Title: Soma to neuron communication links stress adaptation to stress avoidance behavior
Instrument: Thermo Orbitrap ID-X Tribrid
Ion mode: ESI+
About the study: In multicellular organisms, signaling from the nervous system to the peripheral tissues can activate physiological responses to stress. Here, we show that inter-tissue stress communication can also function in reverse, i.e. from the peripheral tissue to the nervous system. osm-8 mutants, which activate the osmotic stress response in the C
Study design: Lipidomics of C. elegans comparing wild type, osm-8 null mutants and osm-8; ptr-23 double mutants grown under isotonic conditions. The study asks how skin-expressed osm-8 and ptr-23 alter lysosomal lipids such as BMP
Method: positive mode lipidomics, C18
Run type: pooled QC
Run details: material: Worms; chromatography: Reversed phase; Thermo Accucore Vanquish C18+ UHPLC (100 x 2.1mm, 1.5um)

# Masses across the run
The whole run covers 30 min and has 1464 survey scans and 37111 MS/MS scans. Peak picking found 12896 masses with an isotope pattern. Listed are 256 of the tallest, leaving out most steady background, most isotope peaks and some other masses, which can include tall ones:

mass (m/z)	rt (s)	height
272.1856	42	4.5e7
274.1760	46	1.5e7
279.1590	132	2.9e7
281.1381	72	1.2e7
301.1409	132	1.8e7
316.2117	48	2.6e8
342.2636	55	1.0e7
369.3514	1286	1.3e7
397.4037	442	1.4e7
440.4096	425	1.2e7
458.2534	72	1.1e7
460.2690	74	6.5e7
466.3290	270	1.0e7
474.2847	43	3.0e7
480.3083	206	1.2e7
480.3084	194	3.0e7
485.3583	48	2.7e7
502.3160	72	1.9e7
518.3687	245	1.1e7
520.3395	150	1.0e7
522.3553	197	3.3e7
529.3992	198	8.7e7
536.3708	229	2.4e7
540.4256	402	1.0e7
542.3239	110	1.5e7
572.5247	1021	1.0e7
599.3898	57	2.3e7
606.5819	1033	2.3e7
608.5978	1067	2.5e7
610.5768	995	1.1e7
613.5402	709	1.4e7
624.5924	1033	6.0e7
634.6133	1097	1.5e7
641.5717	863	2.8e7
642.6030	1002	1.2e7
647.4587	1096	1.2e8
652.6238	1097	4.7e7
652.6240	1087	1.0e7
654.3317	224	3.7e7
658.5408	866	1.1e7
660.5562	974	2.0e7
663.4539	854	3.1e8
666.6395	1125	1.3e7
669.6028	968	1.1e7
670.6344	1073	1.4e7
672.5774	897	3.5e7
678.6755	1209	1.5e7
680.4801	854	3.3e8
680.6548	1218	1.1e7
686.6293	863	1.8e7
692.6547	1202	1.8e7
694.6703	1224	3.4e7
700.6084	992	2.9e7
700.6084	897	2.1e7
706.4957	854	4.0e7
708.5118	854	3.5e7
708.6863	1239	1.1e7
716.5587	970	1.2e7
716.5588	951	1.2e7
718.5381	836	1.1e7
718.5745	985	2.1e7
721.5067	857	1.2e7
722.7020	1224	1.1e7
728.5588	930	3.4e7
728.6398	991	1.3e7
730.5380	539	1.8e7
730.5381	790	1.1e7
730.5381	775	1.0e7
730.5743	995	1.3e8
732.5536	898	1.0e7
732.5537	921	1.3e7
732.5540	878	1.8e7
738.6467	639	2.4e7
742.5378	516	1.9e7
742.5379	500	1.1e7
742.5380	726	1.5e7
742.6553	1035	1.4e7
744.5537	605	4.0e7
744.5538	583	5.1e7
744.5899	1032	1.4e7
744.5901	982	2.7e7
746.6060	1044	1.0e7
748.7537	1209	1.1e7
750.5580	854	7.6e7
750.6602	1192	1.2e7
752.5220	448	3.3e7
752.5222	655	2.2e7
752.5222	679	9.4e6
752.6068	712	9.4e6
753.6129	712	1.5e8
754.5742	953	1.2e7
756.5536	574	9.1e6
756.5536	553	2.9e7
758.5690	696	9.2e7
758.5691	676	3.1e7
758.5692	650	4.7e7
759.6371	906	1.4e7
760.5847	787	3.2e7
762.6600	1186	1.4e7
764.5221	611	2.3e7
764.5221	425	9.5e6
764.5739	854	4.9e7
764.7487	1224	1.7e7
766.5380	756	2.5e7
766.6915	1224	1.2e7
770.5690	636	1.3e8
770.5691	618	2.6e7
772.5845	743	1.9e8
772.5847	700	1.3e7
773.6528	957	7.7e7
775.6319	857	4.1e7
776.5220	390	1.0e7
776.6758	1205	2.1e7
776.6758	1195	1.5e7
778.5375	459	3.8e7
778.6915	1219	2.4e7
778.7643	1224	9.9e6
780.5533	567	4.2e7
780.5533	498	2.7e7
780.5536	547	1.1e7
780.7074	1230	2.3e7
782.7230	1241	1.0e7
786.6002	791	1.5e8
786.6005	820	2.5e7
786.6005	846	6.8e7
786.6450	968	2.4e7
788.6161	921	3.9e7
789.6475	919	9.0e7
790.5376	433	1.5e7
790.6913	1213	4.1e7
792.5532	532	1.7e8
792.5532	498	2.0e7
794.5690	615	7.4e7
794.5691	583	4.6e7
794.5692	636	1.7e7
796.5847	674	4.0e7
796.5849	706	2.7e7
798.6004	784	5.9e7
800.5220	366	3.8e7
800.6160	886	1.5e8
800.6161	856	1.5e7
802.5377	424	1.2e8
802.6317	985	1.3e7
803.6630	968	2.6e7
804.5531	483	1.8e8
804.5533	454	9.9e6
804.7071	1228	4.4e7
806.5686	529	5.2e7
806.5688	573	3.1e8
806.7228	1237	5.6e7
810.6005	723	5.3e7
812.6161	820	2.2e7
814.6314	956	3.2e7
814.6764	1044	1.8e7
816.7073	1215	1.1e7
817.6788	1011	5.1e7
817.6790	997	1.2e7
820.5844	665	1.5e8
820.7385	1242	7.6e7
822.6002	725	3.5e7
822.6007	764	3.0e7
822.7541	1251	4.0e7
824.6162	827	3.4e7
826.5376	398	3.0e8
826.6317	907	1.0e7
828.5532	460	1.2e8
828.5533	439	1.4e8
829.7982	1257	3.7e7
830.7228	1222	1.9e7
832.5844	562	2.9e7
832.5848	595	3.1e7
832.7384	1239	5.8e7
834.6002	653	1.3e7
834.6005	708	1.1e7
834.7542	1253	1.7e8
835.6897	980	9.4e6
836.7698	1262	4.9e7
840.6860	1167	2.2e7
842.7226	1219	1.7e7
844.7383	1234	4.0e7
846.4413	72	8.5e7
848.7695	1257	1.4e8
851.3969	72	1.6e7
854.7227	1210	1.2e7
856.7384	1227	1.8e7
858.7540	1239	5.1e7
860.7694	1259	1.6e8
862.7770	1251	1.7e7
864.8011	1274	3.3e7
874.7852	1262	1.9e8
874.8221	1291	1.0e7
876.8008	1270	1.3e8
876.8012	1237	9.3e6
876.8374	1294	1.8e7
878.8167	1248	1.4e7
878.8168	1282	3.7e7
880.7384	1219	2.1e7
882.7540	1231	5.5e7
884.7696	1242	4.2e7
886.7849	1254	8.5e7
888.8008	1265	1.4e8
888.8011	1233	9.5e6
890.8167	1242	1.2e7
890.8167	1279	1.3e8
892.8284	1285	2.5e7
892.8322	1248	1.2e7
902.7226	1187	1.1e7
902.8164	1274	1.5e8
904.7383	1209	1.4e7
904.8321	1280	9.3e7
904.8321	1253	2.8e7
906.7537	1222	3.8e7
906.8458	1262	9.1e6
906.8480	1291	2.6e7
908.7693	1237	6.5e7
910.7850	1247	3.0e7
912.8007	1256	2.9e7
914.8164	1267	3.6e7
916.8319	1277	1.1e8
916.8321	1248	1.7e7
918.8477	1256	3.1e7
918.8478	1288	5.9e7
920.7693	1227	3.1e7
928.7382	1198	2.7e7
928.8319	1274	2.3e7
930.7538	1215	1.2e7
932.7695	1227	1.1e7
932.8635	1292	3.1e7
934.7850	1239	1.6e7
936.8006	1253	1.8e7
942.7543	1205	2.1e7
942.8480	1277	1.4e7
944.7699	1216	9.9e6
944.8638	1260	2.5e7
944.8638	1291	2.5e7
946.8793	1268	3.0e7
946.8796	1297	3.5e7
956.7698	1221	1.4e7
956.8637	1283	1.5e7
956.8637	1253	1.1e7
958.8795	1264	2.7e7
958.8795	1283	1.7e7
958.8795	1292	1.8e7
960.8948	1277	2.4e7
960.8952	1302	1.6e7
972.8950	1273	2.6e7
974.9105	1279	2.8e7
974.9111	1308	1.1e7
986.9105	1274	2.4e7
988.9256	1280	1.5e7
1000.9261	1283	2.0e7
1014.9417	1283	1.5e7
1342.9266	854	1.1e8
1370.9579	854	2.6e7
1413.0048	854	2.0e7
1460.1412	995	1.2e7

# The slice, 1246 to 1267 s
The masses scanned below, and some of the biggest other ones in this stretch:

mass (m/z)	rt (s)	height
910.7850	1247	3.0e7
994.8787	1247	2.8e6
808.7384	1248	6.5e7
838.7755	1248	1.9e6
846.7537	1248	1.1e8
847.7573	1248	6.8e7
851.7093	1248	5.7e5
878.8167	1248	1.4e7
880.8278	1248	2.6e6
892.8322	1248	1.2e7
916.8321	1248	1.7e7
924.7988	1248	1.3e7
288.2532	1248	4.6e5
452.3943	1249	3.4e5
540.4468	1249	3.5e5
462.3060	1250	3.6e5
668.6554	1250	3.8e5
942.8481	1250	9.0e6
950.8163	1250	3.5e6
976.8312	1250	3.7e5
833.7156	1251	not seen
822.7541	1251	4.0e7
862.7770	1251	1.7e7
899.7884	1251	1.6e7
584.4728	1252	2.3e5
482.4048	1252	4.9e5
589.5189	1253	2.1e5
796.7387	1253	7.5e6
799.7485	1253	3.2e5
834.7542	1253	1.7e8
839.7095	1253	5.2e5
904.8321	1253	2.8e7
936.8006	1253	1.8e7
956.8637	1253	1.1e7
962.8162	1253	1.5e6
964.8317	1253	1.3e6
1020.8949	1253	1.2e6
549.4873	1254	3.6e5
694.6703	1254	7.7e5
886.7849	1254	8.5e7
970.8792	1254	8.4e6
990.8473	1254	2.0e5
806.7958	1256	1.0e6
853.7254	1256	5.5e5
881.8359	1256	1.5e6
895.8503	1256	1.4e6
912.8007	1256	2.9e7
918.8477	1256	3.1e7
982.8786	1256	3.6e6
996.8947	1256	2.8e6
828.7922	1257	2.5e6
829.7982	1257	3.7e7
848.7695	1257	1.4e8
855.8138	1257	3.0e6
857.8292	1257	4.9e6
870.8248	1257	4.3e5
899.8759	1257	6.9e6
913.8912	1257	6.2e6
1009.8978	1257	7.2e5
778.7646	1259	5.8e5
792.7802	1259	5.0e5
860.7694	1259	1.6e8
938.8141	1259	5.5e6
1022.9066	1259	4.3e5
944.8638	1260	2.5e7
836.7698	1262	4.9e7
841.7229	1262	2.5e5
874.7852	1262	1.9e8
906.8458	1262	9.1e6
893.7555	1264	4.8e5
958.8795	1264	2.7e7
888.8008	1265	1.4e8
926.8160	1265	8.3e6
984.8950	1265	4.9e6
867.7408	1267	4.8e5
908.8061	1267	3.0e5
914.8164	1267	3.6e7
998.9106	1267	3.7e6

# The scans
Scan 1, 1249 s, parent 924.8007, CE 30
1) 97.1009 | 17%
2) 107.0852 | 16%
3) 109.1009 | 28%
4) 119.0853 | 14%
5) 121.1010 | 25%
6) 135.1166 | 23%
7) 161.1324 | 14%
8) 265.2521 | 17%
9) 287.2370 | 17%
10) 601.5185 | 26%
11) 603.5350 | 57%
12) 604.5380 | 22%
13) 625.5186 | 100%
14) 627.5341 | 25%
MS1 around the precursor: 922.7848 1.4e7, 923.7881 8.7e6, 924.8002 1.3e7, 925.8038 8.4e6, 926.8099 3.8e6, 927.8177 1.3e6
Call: Peaks explained: 625.5186 C41H69O4+, 603.5350 C39H71O4+, 109.1009 C8H13+. Lipid: TG 56:6 (C59H102O6, [M+NH4]+).

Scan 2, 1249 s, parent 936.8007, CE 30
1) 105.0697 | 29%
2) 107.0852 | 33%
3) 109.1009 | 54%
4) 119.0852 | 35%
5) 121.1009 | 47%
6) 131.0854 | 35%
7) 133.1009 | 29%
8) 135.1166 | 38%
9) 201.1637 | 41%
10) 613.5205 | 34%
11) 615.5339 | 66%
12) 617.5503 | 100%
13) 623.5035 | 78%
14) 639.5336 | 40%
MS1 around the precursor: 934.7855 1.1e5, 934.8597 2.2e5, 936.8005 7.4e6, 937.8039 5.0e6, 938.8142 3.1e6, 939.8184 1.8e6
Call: Assigned product ions: 623.5035 C41H67O4+, 617.5503 C40H73O4+, 615.5339 C40H71O4+, 109.1009 C8H13+. [M+NH4]+ of TG 57:7, C60H102O6 (rule-based lipid annotation). Only the total of carbons and double bonds is known.

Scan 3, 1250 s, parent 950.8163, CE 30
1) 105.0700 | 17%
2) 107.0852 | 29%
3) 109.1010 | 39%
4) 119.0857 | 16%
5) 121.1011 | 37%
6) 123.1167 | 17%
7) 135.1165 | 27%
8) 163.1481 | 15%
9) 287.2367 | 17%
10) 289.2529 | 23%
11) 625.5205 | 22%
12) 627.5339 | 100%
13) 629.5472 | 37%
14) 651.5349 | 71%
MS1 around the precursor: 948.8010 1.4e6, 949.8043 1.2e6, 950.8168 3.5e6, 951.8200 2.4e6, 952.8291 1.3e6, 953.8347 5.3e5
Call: Assigned ions: 651.5349 C43H71O4+, 627.5339 C41H71O4+. [M+NH4]+ of TG 58:7, C61H104O6 (rule-based lipid annotation).

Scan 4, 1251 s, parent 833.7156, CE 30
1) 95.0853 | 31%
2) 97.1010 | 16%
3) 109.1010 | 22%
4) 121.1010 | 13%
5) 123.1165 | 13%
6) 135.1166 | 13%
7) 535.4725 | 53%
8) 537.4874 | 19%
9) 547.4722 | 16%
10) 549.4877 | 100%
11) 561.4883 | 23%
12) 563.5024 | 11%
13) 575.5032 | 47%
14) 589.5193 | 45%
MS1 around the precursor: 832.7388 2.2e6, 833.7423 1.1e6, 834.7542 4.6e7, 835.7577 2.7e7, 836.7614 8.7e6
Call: Small ions: 135.1166 C10H15+, 121.1010 C9H13+, 109.1010 C8H13+, 97.1010 C7H13+, 95.0853 C7H11+. Formula: undetermined. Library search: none.

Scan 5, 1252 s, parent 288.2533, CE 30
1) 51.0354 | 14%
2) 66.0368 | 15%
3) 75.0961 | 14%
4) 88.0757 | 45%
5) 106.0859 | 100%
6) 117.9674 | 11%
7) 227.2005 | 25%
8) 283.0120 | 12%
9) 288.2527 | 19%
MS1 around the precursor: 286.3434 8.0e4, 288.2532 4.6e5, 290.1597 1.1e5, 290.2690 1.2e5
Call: Lauryl diethanolamide, CCCCCCCCCCCC(=O)N(CCO)CCO or a close isomer (C16H33NO3, [M+H]+). Class: Fatty Acyls.
Possible structures for C16H33NO3 [M+H]+ (probability): Lauryl diethanolamide, CCCCCCCCCCCC(=O)N(CCO)CCO, p=15%; not listed, p=85%

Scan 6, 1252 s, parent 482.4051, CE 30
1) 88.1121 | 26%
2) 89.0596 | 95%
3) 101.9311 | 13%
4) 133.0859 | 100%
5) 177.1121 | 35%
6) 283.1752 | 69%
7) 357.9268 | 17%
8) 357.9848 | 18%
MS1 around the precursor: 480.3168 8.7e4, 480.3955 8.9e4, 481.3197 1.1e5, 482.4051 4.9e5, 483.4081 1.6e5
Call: Ion formula C25H56NO7+; adduct and structure open.

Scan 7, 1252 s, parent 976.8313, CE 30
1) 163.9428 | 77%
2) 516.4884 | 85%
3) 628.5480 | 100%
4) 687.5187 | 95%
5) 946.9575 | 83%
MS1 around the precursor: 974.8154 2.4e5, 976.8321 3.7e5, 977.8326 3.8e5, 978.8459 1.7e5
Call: Best ion formula, uncertain: C63H110NO6+. A better scan would help confirm this. Much of the strong signal is not assigned to this ion.

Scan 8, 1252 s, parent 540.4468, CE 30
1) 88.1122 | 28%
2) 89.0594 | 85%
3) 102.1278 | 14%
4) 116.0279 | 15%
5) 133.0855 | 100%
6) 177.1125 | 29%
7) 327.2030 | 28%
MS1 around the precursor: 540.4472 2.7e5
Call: Ion formula C28H62NO8+; adduct and structure open.

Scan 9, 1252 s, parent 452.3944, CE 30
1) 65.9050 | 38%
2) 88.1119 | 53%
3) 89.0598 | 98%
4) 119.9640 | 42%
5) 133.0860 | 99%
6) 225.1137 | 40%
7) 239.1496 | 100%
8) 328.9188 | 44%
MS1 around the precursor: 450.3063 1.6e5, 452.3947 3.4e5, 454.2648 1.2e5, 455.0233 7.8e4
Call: Best ion formula, uncertain: C24H54NO6+.

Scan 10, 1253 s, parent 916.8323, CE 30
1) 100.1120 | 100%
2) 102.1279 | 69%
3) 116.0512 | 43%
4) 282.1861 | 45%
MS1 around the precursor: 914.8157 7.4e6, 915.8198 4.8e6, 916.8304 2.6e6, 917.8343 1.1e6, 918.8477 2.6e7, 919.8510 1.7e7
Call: Ion formula C58H110NO6+; adduct and structure open.

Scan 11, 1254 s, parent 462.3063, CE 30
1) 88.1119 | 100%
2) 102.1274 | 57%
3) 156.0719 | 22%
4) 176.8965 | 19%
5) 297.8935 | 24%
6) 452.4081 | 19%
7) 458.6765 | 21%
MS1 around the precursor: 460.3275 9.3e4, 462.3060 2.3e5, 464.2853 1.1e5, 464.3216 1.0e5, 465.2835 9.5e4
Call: Small ions: 102.1274 C6H16N+, 88.1119 C5H14N+. Tentative formulas, best first: C23H44NO8+ 0.15. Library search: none.

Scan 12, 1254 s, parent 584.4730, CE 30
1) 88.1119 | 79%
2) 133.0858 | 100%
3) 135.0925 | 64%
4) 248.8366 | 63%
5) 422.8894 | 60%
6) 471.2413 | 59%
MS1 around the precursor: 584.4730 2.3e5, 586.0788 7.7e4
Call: Best ion formula, uncertain: C30H66NO9+. Much of the strong signal is not assigned to this ion.

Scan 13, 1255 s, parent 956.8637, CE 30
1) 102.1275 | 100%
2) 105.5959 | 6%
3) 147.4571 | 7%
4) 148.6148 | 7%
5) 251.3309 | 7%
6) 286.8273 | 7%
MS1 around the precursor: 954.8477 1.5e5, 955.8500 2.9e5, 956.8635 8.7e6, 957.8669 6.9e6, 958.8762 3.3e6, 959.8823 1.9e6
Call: Best ion formula, uncertain: C61H114NO6+. A better scan would help confirm this.

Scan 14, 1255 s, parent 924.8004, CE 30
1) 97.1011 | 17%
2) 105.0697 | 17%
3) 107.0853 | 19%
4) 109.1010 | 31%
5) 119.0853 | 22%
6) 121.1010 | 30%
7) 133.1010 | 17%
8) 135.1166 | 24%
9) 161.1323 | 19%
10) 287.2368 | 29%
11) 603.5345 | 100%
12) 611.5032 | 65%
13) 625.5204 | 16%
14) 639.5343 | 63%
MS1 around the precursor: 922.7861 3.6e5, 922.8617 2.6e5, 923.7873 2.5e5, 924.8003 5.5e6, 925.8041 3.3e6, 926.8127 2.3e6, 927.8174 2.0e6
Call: Assigned product ions: 639.5343 C42H71O4+, 611.5032 C40H67O4+, 603.5345 C39H71O4+, 287.2368 C20H31O+, 121.1010 C9H13+, 109.1010 C8H13+. triacylglycerol; TG 56:6; C59H102O6; [M+NH4]+. Sum composition; the individual chains are not resolved.

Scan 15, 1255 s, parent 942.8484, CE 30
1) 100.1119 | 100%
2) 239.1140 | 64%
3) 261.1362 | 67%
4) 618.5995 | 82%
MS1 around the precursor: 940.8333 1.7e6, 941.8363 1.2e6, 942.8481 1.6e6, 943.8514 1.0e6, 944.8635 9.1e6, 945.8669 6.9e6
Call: Best ion formula, uncertain: C60H112NO6+.

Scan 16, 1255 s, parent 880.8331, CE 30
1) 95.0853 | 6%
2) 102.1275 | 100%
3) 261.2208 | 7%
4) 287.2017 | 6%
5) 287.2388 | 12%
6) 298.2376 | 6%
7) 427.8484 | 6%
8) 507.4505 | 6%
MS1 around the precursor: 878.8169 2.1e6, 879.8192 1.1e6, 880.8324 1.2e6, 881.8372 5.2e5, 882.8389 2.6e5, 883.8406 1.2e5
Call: Best ion formula, uncertain: C55H110NO6+.

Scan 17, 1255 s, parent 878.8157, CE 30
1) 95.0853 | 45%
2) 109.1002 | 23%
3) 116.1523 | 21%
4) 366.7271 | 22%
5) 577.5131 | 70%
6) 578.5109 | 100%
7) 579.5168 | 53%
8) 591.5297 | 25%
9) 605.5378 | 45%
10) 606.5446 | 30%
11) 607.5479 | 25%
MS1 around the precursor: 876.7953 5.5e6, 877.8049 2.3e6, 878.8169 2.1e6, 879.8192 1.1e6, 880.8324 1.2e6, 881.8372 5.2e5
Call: Fragment formulas: 606.5446 C38H72NO4+, 109.1002 C8H13+, 95.0853 C7H11+. Best ion formula, uncertain: C55H108NO6+.

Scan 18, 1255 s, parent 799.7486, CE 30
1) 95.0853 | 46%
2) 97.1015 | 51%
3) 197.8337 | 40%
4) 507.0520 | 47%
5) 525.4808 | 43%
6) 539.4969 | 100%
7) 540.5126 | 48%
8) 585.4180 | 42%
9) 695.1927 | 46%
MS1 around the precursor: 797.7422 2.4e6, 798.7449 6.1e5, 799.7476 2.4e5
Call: Best ion formula, uncertain: C48H99N2O6+. This ion alone may not settle the call.

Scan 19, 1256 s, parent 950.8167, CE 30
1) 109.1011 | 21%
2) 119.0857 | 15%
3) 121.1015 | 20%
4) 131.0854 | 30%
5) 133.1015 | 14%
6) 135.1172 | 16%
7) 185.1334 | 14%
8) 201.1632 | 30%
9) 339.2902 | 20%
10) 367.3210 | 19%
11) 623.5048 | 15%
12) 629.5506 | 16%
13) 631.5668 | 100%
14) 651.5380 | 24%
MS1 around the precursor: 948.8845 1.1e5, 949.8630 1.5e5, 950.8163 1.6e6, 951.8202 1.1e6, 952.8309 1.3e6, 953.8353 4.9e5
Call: Ion formula C61H108NO6+; adduct and structure open.

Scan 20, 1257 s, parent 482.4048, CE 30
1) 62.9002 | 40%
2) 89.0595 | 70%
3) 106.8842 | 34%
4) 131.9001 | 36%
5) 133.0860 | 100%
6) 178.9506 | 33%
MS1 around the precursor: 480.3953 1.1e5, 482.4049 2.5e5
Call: Ion C25H56NO7+, likely [M+NH4]+ of C25H52O7; structure open. A better scan would help confirm this.
Possible structures for C25H52O7 [M+NH4]+ (probability): CCCCCCCCCCCCCOCCOCCOCCOCCOCCOCCO, p=25%; CCCCCCCCCCCC(C)OCCOCCOCCOCCOCCOCCO (in silico), p=5%; not listed, p=70%

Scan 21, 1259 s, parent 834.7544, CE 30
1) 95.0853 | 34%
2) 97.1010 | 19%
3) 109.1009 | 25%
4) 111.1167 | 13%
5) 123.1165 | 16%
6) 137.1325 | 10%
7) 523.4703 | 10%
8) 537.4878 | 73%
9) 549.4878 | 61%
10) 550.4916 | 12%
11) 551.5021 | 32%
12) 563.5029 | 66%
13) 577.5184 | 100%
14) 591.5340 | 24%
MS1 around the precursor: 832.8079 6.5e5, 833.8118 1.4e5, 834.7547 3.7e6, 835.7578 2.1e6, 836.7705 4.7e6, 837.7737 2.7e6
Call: Fragment formulas: 577.5184 C37H69O4+, 563.5029 C36H67O4+, 551.5021 C35H67O4+, 549.4878 C35H65O4+, 537.4878 C34H65O4+, 95.0853 C7H11+. Best ion formula, uncertain: C52H100NO6+.

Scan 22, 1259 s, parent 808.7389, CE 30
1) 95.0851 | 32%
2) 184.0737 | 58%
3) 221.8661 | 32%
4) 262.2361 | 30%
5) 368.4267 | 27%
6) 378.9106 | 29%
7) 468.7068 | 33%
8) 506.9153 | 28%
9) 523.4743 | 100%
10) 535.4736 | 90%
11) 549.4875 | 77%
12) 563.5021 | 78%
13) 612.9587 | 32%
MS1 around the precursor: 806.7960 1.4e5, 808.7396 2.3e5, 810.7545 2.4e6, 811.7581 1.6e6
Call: [M+NH4]+ of TG 47:1, C50H94O6 (rule-based lipid annotation).

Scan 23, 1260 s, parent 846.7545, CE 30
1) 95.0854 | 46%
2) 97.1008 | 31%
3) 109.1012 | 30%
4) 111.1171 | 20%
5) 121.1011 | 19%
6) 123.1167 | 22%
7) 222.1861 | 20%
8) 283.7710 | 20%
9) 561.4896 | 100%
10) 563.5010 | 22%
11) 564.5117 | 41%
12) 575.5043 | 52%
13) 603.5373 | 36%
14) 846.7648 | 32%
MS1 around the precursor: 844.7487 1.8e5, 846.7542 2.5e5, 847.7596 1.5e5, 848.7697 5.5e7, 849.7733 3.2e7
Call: Level 3: TG 50:3 | C53H96O6 | [M+NH4]+.

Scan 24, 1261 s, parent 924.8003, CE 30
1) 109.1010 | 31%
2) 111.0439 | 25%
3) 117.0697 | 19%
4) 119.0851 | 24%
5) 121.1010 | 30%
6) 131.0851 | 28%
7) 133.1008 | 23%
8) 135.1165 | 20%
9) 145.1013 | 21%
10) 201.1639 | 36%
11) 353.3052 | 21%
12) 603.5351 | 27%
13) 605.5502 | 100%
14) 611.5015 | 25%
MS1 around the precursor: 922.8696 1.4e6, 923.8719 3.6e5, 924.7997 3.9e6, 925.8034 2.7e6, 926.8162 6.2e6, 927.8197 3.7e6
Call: Ion C59H106NO6+, likely [M+NH4]+ of C59H102O6; structure open.

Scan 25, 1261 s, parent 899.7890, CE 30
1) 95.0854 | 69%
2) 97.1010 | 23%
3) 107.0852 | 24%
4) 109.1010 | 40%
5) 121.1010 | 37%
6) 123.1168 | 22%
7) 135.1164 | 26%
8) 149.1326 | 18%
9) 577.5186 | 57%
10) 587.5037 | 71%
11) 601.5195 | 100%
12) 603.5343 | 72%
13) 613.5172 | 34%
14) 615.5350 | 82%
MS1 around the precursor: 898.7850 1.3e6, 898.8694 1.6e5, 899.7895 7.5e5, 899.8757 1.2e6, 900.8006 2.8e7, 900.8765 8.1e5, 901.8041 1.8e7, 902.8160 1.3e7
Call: Best ion formula, uncertain: C57H104NO6+. The spectrum may be mixed.

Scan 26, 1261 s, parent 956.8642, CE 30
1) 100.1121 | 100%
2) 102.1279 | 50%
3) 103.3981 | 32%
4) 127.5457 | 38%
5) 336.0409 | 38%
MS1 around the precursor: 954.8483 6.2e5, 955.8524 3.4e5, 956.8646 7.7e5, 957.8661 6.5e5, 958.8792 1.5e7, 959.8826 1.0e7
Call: Best ion formula, uncertain: C61H114NO6+. Class: Glycerolipids.

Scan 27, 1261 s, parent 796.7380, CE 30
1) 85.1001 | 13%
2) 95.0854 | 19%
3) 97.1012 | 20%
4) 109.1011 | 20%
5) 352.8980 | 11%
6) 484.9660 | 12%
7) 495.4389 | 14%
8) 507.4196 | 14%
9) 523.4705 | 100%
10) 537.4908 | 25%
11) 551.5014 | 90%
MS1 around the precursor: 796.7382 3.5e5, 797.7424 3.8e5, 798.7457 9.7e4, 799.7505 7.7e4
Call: triacylglycerol; TG 46:0; C49H94O6; [M+NH4]+.

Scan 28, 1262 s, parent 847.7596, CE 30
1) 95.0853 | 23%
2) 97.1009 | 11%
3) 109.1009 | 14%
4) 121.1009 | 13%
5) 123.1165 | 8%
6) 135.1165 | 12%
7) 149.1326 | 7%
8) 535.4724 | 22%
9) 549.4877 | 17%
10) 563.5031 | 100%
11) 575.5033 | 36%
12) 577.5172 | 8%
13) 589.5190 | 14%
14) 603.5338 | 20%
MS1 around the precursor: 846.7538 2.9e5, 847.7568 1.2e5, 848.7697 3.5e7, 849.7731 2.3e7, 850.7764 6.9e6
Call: Best ion formula, uncertain: C53H100NO6+.

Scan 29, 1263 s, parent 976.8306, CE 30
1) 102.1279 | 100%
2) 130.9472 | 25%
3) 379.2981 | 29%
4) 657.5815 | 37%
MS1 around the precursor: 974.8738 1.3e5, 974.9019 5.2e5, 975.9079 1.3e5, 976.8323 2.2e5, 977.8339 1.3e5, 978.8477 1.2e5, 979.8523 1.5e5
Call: Ion formula C63H110NO6+; adduct and structure open. A better scan would help confirm this.

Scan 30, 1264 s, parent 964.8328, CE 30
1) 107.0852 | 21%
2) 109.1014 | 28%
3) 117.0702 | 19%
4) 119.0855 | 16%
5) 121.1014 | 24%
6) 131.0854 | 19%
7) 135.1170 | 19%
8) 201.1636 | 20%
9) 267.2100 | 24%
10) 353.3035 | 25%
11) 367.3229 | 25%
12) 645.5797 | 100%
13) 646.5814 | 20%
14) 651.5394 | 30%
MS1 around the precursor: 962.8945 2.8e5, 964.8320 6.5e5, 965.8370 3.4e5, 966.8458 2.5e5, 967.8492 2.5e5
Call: Peaks explained: 645.5797 C42H77O4+, 353.3035 C22H41O3+, 121.1014 C9H13+, 109.1014 C8H13+. Ion formula C62H110NO6+; adduct and structure open. Class: Glycerolipids.

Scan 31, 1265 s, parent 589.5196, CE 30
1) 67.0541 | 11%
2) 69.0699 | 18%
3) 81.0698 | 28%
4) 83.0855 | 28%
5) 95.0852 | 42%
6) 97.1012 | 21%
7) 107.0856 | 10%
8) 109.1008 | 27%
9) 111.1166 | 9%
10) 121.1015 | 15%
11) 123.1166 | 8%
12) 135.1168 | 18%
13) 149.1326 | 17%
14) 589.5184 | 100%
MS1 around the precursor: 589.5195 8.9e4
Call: Best ion formula, uncertain: C38H69O4+.

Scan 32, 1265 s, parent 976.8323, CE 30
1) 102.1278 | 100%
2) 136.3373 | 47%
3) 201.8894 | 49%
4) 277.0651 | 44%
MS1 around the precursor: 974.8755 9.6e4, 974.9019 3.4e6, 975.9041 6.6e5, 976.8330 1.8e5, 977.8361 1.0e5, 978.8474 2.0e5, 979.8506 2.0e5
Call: Best ion formula, uncertain: C63H110NO6+.

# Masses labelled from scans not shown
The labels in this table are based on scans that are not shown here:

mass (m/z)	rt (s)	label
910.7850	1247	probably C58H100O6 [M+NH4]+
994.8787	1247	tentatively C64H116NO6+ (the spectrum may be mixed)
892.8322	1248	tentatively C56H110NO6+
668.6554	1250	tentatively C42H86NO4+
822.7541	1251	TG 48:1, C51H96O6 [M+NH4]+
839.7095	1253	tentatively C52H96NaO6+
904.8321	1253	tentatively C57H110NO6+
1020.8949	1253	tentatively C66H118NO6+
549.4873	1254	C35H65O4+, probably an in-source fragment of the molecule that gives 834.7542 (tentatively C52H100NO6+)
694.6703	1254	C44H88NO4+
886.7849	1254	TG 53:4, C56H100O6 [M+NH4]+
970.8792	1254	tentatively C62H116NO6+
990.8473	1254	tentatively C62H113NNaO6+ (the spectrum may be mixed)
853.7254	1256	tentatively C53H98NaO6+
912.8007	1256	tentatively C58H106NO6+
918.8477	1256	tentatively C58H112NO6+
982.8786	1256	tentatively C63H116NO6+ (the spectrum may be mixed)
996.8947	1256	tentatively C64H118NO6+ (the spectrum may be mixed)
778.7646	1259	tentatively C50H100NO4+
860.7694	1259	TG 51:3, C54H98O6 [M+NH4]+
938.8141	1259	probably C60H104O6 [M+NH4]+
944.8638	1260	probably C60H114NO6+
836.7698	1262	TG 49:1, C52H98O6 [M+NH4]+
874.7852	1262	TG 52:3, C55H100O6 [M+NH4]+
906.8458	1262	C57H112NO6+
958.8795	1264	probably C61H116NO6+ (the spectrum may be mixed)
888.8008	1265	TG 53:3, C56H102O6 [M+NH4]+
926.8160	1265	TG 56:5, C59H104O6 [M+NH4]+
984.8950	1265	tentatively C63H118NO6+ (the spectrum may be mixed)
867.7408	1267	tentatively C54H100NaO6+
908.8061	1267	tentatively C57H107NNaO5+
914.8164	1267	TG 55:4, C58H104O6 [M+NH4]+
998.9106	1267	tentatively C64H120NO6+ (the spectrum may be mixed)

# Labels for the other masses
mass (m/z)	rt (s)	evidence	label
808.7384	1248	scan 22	TG 47:1, C50H94O6 [M+NH4]+
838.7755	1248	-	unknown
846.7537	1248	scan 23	TG 50:3, C53H96O6 [M+NH4]+
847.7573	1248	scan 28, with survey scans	probably an isotope peak of 846.7537
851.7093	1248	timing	probably [M+Na]+ of the molecule that gives 846.7537 (TG 50:3)
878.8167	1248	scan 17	tentatively C55H108NO6+
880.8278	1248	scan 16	tentatively C55H110NO6+
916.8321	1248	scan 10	C58H110NO6+
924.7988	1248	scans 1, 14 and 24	TG 56:6, C59H102O6 [M+NH4]+
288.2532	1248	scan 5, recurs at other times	Lauryl diethanolamide or an isomer, C16H33NO3 [M+H]+, usually a lab contaminant (perhaps background, or a peak's tail)
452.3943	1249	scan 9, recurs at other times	tentatively C24H54NO6+ (perhaps background, or a peak's tail)
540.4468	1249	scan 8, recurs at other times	C28H62NO8+ (perhaps background, or a peak's tail)
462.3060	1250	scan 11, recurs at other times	unknown (perhaps background, or a peak's tail)
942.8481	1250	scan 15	tentatively C60H112NO6+
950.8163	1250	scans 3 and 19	TG 58:7, C61H104O6 [M+NH4]+
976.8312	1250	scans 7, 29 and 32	tentatively C63H110NO6+ (the spectrum may be mixed)
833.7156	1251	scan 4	unknown
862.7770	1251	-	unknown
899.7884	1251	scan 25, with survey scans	probably an isotope peak of 898.7846
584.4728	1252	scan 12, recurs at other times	tentatively C30H66NO9+ (the spectrum may be mixed) (perhaps background, or a peak's tail)
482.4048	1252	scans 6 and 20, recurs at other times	probably C25H52O7 [M+NH4]+ (perhaps background, or a peak's tail)
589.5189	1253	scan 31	tentatively C38H69O4+
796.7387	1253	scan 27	TG 46:0, C49H94O6 [M+NH4]+
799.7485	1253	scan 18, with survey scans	probably an isotope peak of 796.7387, and not the ion that its scan alone suggests
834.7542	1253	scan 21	tentatively C52H100NO6+
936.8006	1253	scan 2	TG 57:7, C60H102O6 [M+NH4]+
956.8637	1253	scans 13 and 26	tentatively C61H114NO6+
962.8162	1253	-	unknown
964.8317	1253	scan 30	C62H110NO6+
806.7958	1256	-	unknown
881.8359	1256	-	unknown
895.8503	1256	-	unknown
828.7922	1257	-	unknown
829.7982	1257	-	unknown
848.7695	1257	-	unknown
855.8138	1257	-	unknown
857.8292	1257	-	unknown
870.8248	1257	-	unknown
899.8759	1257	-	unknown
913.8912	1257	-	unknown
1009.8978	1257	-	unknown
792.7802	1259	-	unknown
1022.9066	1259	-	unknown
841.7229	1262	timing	probably [M+Na]+ of the molecule that gives 836.7698 (TG 49:1)
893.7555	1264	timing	probably [M+Na]+ of the molecule that gives 888.8008 (TG 53:3)

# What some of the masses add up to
- At 1248 s, 2 masses probably come from one molecule, TG 50:3 (C53H96O6): 846.7537 [M+NH4]+ and 851.7093 [M+Na]+.
- At 1262 s, 2 masses probably come from one molecule, TG 49:1 (C52H98O6): 836.7698 [M+NH4]+ and 841.7229 [M+Na]+.
- At 1265 s, 2 masses probably come from one molecule, TG 53:3 (C56H102O6): 888.8008 [M+NH4]+ and 893.7555 [M+Na]+.